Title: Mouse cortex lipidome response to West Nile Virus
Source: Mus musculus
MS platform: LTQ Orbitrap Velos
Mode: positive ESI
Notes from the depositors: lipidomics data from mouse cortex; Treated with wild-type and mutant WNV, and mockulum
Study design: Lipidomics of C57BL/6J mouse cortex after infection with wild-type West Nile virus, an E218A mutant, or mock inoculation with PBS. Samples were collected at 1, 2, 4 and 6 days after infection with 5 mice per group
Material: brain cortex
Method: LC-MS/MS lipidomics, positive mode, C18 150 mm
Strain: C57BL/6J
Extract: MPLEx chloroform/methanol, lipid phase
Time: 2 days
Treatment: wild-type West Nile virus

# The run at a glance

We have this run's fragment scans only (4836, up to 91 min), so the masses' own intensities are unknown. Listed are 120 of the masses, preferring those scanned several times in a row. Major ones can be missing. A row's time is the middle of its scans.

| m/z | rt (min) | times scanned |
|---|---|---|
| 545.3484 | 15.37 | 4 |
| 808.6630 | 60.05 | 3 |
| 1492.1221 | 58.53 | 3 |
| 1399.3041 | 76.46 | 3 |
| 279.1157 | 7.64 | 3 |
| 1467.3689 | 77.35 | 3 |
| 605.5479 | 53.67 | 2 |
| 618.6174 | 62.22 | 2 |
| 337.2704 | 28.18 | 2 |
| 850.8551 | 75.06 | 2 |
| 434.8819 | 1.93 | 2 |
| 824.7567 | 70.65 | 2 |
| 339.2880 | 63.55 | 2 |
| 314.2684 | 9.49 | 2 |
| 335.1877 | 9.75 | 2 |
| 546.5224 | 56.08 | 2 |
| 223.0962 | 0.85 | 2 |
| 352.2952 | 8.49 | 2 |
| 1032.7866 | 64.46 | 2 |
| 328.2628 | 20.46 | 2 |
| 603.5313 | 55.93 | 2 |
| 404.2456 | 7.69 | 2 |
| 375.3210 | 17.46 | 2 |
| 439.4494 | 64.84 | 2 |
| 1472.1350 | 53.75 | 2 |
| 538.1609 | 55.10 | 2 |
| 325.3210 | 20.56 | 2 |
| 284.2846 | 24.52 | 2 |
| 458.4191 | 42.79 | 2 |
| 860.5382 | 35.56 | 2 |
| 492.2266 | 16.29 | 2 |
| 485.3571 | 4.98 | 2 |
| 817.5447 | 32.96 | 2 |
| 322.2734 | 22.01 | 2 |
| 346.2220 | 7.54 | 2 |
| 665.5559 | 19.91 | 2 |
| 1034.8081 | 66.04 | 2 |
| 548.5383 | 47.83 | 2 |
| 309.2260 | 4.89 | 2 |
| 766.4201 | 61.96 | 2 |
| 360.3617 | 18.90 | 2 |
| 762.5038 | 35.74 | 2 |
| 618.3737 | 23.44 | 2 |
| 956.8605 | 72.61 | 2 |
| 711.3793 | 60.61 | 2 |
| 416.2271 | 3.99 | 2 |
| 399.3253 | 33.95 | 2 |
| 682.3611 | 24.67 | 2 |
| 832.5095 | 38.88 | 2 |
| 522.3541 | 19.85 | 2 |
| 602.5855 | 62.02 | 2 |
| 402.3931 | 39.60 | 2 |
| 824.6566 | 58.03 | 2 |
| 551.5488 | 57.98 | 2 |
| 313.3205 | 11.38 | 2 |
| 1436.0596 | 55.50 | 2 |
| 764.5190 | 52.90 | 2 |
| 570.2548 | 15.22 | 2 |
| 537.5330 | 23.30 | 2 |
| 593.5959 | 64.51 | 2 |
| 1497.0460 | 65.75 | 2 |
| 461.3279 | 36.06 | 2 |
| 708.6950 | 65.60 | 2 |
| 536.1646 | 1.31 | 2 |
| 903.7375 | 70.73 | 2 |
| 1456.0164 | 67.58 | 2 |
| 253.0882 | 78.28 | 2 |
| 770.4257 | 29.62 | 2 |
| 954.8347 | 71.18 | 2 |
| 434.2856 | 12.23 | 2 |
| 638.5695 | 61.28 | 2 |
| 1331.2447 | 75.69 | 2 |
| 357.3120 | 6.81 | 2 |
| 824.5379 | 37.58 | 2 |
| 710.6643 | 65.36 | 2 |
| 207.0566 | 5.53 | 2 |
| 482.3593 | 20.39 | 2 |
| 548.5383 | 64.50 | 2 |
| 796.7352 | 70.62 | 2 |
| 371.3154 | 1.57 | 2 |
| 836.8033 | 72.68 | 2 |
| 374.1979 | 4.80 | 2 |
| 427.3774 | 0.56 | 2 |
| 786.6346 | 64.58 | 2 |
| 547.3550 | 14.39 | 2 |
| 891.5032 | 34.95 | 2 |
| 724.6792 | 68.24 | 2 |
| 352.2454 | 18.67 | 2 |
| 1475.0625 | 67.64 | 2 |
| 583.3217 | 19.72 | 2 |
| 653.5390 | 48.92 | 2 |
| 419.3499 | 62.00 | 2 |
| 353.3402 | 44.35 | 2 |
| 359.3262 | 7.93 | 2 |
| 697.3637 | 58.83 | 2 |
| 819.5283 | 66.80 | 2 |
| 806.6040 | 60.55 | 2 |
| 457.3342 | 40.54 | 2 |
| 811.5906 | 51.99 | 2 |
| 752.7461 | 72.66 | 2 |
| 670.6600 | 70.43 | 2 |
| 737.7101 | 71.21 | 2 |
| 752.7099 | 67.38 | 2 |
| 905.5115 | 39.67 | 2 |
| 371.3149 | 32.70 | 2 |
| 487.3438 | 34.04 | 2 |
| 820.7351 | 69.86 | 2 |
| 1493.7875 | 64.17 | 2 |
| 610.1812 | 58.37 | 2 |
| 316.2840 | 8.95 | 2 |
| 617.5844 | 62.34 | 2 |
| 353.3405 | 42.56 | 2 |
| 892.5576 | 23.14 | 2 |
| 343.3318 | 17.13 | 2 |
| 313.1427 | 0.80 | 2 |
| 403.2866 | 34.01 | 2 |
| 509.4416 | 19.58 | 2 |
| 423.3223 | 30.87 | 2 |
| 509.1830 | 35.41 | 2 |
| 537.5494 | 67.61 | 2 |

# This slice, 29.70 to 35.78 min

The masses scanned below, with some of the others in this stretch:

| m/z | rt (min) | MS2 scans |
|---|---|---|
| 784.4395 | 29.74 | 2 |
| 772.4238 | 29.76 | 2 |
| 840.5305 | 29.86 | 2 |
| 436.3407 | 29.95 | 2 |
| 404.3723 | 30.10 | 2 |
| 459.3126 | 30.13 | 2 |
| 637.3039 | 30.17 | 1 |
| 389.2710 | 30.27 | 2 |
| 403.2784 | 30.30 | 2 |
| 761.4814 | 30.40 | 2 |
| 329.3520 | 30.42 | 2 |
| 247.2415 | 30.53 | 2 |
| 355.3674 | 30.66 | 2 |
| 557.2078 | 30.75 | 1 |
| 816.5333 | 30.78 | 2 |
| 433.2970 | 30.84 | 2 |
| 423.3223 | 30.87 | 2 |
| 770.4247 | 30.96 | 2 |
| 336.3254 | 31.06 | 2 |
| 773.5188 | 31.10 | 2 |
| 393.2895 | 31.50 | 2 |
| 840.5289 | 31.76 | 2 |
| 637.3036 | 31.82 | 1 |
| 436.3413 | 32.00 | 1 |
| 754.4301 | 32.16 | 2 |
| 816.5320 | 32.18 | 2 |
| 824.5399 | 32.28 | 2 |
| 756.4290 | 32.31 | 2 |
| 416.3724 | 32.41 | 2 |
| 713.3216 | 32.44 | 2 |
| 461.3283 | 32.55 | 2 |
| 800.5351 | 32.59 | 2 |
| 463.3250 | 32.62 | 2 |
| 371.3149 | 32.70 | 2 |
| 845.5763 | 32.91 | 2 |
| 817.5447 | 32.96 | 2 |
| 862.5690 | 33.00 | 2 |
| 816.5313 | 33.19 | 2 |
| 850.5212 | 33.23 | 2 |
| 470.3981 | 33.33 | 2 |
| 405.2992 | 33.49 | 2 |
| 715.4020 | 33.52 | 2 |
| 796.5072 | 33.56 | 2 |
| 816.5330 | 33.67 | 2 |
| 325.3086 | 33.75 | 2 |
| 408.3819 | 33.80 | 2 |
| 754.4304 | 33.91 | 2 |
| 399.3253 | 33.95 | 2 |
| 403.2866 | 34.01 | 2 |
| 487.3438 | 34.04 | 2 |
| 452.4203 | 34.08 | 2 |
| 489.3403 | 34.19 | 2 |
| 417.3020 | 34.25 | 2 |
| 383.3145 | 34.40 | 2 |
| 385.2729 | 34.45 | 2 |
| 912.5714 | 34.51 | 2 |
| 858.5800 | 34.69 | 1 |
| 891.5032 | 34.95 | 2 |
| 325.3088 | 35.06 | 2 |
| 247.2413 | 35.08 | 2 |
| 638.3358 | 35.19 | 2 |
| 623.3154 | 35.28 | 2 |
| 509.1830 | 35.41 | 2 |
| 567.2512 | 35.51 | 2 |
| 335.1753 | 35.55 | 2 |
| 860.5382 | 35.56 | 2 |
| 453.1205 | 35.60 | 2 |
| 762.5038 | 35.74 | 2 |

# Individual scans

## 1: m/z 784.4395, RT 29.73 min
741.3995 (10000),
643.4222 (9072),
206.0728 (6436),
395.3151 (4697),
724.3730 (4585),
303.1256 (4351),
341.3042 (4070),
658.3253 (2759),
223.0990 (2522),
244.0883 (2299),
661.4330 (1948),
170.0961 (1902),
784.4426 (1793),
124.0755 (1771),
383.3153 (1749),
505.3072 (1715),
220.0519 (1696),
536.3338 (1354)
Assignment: Neutral losses: C2H8NO4P to 643.4222. Fragments with one fitting formula: 170.0961 C12H12N+, 124.0755 C7H10NO+.

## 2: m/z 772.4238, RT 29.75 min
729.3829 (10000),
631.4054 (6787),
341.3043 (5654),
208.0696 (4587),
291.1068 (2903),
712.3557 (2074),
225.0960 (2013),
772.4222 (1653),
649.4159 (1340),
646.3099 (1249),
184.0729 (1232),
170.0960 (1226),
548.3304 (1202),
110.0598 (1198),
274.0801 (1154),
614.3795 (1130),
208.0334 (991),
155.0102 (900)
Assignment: Neutral losses: C2H8NO4P to 631.4054. Fragments with one fitting formula: 170.0960 C12H12N+, 110.0598 C6H8NO+.

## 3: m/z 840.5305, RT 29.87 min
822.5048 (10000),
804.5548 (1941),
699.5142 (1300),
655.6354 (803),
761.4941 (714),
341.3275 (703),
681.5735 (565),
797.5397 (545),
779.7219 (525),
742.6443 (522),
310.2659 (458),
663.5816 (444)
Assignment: Neutral losses: HCl to 804.5548, C2H8NO4P to 699.5142.

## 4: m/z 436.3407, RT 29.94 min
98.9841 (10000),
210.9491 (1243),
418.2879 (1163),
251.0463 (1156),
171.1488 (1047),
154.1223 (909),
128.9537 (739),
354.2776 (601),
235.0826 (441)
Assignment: Ion formula probably C26H46NO4+. This scan alone may not settle the call. Some main peaks are unassigned, so the spectrum may be mixed.

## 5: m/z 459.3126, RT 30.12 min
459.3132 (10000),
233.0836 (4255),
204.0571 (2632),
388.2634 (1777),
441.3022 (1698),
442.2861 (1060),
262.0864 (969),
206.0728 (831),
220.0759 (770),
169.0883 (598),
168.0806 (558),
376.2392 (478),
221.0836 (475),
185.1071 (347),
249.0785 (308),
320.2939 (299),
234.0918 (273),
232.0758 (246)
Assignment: Neutral losses: NH3 to 442.2861, H2O to 441.3022. Ranked ion formulas (unconfirmed): C28H44ClN2O+, score 0.42.

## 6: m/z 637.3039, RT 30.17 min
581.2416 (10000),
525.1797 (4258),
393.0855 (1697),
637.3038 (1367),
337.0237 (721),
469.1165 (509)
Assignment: Neutral losses: C4H8 to 581.2416. Ranked ion formulas (unconfirmed): C29H49O15+, score 0.82. The first would be C29H48O15 as [M+H]+. If C29H49O15+: assigned ions: 581.2416 C25H41O15+, 525.1797 C21H33O15+, 469.1165 C17H25O15+, 393.0855 C11H21O15+.

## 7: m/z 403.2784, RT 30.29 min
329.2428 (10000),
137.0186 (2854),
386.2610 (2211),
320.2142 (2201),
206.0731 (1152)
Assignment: Ranked ion formulas (unconfirmed): C20H39N2O6+, score 0.48.

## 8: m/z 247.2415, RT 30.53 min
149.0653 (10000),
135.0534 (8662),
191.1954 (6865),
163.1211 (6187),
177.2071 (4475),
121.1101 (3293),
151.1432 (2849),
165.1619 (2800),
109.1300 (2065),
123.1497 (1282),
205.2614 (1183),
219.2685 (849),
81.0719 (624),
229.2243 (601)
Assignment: Ion formula C18H31+; adduct and structure open. This scan alone may not settle the call. Some main peaks are unassigned, so the spectrum may be mixed.

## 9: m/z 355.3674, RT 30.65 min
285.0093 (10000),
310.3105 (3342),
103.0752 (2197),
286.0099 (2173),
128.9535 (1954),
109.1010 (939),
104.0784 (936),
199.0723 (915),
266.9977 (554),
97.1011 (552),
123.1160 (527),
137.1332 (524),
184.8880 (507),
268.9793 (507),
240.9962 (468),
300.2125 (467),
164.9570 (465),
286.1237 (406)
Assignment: Reads as siloxane background ion.

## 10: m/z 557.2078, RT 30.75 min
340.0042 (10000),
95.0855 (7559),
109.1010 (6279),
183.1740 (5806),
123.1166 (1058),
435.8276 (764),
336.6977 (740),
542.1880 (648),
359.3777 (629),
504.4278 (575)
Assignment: Fragments with one fitting formula: 123.1166 C9H15+, 109.1010 C8H13+, 95.0855 C7H11+.

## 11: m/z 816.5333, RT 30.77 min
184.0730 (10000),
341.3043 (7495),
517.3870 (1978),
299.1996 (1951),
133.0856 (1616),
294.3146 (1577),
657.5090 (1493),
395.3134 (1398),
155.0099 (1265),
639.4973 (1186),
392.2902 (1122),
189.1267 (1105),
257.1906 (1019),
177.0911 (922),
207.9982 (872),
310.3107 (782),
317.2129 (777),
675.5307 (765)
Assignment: Unassigned.

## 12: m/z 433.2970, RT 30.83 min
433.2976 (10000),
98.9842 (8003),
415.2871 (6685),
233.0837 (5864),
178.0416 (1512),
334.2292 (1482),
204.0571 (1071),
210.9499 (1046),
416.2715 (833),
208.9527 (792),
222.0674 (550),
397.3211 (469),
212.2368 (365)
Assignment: Neutral losses: NH3 to 416.2715, H2O to 415.2871.

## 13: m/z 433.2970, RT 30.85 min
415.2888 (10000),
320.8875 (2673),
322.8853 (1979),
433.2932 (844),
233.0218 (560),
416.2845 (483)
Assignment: Neutral losses: H2O to 415.2888. Ranked ion formulas (unconfirmed): C23H45O5S+, score 0.22; C26H42ClN2O+, score 0.10.

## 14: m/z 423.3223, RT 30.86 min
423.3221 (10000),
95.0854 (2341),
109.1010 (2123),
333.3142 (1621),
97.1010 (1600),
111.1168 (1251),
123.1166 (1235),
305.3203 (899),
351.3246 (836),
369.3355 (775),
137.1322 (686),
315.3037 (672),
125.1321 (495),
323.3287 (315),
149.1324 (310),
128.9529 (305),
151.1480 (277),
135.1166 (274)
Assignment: Ion formula probably C27H44NaO2+. This ion alone may not settle the call.
Annotated peaks: 95.0854 C7H11+; 97.1010 C7H13+; 109.1010 C8H13+; 111.1168 C8H15+; 123.1166 C9H15+; 125.1321 C9H17+; 135.1166 C10H15+; 137.1322 C10H17+; 149.1324 C11H17+; 151.1480 C11H19+; 305.3203 C22H41+; 315.3037 C23H39+; 333.3142 C23H41O+ (loss of C4H3NaO); 423.3221 precursor

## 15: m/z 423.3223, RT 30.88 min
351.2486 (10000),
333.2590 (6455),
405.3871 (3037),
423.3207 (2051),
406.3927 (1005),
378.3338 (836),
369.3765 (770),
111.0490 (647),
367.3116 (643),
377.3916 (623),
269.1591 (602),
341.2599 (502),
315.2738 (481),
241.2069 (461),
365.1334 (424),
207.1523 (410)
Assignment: Ion formula probably C27H44NaO2+. This ion alone may not settle the call. Some main peaks are unassigned, so the spectrum may be mixed.

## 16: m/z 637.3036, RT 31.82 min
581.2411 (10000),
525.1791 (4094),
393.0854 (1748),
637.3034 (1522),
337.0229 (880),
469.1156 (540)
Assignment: Neutral losses: C4H8 to 581.2411. Ranked ion formulas (unconfirmed): C28H46N4NaO11+, score 0.09.

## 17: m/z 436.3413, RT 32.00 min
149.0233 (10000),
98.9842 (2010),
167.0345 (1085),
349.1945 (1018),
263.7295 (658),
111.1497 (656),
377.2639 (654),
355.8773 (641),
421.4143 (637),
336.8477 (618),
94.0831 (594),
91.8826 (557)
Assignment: Likely formula C26H42O4 ([M+NH4]+, ion C26H46NO4+). Likely class: Benzene and substituted derivatives. This scan alone may not settle the call.
Annotated peaks: 149.0233 C8H5O3+; 167.0345 C8H7O4+
Possible structures for C26H42O4 [M+NH4]+ (probability): Dinonyl phthalate, CCCCCCCCCOC(=O)c1ccccc1C(=O)OCCCCCCCCC 7%; dinonan-2-yl benzene-1,3-dicarboxylate, CCCCCCCC(C)OC(=O)c1cccc(C(=O)OC(C)CCCCCCC)c1 3%; other 90%

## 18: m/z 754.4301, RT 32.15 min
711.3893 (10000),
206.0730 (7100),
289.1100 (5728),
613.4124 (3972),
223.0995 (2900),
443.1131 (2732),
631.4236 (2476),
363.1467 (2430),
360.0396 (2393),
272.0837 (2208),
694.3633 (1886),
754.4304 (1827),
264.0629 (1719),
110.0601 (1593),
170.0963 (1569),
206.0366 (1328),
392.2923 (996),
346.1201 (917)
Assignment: Neutral losses: C2H8NO4P to 613.4124. Fragments with one fitting formula: 170.0963 C12H12N+, 110.0601 C6H8NO+.

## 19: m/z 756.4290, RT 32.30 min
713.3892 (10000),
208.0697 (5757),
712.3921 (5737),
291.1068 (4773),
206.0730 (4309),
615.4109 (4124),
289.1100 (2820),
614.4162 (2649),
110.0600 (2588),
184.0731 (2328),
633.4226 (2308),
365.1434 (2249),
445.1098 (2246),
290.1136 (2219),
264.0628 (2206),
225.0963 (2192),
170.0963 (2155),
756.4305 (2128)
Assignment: Neutral losses: C2H8NO4P to 615.4109. Fragments with one fitting formula: 170.0963 C12H12N+, 110.0600 C6H8NO+.

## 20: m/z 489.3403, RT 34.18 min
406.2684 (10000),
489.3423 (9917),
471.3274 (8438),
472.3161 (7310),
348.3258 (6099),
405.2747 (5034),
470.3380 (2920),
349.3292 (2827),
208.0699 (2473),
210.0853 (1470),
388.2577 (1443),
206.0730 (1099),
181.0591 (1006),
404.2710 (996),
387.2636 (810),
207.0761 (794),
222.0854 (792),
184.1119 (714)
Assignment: Neutral losses: NH3 to 472.3161.

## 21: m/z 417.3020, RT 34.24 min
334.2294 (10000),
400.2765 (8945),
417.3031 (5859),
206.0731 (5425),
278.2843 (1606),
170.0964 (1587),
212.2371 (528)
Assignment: Neutral losses: NH3 to 400.2765. Fragments with one fitting formula: 170.0964 C12H12N+. Ranked ion formulas (unconfirmed): C26H42ClN2+, score 0.27.

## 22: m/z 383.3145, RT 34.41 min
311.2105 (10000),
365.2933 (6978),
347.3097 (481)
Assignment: Ion formula C23H43O4+; adduct and structure open. This scan alone may not settle the call. Some main peaks are unassigned, so the spectrum may be mixed.

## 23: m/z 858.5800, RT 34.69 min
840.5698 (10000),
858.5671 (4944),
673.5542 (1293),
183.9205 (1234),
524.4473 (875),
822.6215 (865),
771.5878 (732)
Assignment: Ion formula probably C46H85NO11P+. This scan alone may not settle the call.

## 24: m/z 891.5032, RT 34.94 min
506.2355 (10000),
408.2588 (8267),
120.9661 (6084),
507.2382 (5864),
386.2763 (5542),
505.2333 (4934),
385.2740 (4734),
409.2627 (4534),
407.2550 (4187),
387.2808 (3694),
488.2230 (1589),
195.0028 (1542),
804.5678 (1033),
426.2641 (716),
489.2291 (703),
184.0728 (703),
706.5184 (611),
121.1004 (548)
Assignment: Fragments with one fitting formula: 121.1004 C9H13+.

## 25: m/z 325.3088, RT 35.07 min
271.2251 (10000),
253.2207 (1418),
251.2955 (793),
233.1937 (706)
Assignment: Ion formula C21H41O2+; adduct and structure open. This scan alone may not settle the call. Some main peaks are unassigned, so the spectrum may be mixed.

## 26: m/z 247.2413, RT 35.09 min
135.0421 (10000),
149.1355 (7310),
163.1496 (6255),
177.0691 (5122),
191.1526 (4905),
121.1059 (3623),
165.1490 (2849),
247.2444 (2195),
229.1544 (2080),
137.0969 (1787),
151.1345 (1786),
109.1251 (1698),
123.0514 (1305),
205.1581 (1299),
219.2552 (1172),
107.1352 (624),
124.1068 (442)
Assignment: Ion formula C18H31+; adduct and structure open. This scan alone may not settle the call. Some main peaks are unassigned, so the spectrum may be mixed.

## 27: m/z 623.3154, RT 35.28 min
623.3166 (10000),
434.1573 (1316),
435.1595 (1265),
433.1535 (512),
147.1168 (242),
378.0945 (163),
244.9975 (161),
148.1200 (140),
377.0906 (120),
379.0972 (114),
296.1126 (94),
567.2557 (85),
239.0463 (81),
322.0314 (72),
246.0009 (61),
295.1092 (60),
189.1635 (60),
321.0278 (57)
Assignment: Ion formula probably C33H51O7P2+. The selected precursor is its M+2 isotope peak.

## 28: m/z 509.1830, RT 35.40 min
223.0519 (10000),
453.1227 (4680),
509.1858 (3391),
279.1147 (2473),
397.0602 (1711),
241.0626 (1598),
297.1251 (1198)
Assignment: Reads as metal adduct ion.

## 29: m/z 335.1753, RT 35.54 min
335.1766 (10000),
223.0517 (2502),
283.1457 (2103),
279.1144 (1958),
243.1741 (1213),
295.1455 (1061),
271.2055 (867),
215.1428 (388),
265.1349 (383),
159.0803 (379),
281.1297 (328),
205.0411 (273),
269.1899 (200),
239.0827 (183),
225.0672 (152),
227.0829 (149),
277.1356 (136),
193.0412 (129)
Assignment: Neutral losses: C4H8 to 279.1144. Ranked ion formulas (unconfirmed): C20H28ClO2+, score 0.25.

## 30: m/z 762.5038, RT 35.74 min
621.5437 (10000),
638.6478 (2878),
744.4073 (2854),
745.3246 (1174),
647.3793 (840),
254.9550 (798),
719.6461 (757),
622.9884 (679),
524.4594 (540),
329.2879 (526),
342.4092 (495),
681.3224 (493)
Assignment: Ion formula C43H73NO8P+; adduct and structure open. This scan alone may not settle the call.

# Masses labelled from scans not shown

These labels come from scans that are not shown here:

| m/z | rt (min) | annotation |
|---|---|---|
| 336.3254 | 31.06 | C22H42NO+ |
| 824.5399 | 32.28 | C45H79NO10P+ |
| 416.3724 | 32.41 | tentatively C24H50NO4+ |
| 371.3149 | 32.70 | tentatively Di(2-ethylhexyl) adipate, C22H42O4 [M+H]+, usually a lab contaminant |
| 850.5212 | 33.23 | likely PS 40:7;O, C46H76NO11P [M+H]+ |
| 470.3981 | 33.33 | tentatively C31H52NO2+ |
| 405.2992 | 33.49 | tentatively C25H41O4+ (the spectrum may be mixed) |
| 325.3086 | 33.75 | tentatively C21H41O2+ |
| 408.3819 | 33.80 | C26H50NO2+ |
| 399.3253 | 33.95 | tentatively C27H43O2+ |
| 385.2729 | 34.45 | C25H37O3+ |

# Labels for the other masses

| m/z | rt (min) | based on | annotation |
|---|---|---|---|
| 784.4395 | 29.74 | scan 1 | unknown |
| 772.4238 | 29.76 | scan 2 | unknown |
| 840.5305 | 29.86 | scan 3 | unknown |
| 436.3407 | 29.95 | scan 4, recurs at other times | tentatively C26H46NO4+ (the spectrum may be mixed) (perhaps background, or a peak's tail) |
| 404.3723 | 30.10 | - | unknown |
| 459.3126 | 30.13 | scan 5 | unknown |
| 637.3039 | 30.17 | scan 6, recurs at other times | unknown (perhaps background, or a peak's tail) |
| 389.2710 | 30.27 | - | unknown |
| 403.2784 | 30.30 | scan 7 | unknown |
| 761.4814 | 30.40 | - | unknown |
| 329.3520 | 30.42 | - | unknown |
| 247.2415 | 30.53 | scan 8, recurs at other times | probably C18H31+ (the spectrum may be mixed) (perhaps background, or a peak's tail) |
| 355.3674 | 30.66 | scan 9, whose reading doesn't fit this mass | unknown |
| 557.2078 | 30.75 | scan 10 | unknown |
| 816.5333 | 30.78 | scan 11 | unknown |
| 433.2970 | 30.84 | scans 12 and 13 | unknown |
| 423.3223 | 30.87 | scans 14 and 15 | tentatively C27H44NaO2+ |
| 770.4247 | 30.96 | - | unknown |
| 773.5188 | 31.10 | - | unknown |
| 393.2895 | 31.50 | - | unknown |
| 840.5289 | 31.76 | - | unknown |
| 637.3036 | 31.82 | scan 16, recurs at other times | unknown (perhaps background, or a peak's tail) |
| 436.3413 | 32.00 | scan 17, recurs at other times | probably C26H42O4 [M+NH4]+ (perhaps background, or a peak's tail) |
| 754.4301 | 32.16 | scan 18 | unknown |
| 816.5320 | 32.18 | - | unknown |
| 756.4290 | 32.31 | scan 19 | unknown |
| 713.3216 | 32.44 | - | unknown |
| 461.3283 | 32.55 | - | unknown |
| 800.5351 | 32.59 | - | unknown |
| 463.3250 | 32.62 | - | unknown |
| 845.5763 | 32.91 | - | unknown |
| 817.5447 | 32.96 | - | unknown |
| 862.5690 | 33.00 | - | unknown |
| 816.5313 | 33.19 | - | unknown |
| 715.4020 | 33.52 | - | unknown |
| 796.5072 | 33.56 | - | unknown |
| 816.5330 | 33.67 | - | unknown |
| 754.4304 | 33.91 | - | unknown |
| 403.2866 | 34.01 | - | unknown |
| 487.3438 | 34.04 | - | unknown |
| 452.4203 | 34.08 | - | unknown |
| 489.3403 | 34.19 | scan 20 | unknown |
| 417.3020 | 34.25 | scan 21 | unknown |
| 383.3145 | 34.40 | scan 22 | probably C23H43O4+ (the spectrum may be mixed) |
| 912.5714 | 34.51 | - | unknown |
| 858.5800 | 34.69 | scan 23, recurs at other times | tentatively C46H85NO11P+ (perhaps background, or a peak's tail) |
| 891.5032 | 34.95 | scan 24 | unknown |
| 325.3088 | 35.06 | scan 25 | probably C21H41O2+ (the spectrum may be mixed) |
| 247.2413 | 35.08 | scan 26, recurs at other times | probably C18H31+ (the spectrum may be mixed) (perhaps background, or a peak's tail) |
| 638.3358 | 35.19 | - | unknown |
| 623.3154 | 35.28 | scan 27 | perhaps an isotope peak of C33H51O7P2+ |
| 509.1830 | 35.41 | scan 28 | probably a metal adduct ion |
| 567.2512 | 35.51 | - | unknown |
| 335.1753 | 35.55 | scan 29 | unknown |
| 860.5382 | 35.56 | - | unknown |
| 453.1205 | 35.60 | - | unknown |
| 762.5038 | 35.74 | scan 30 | probably C43H73NO8P+ |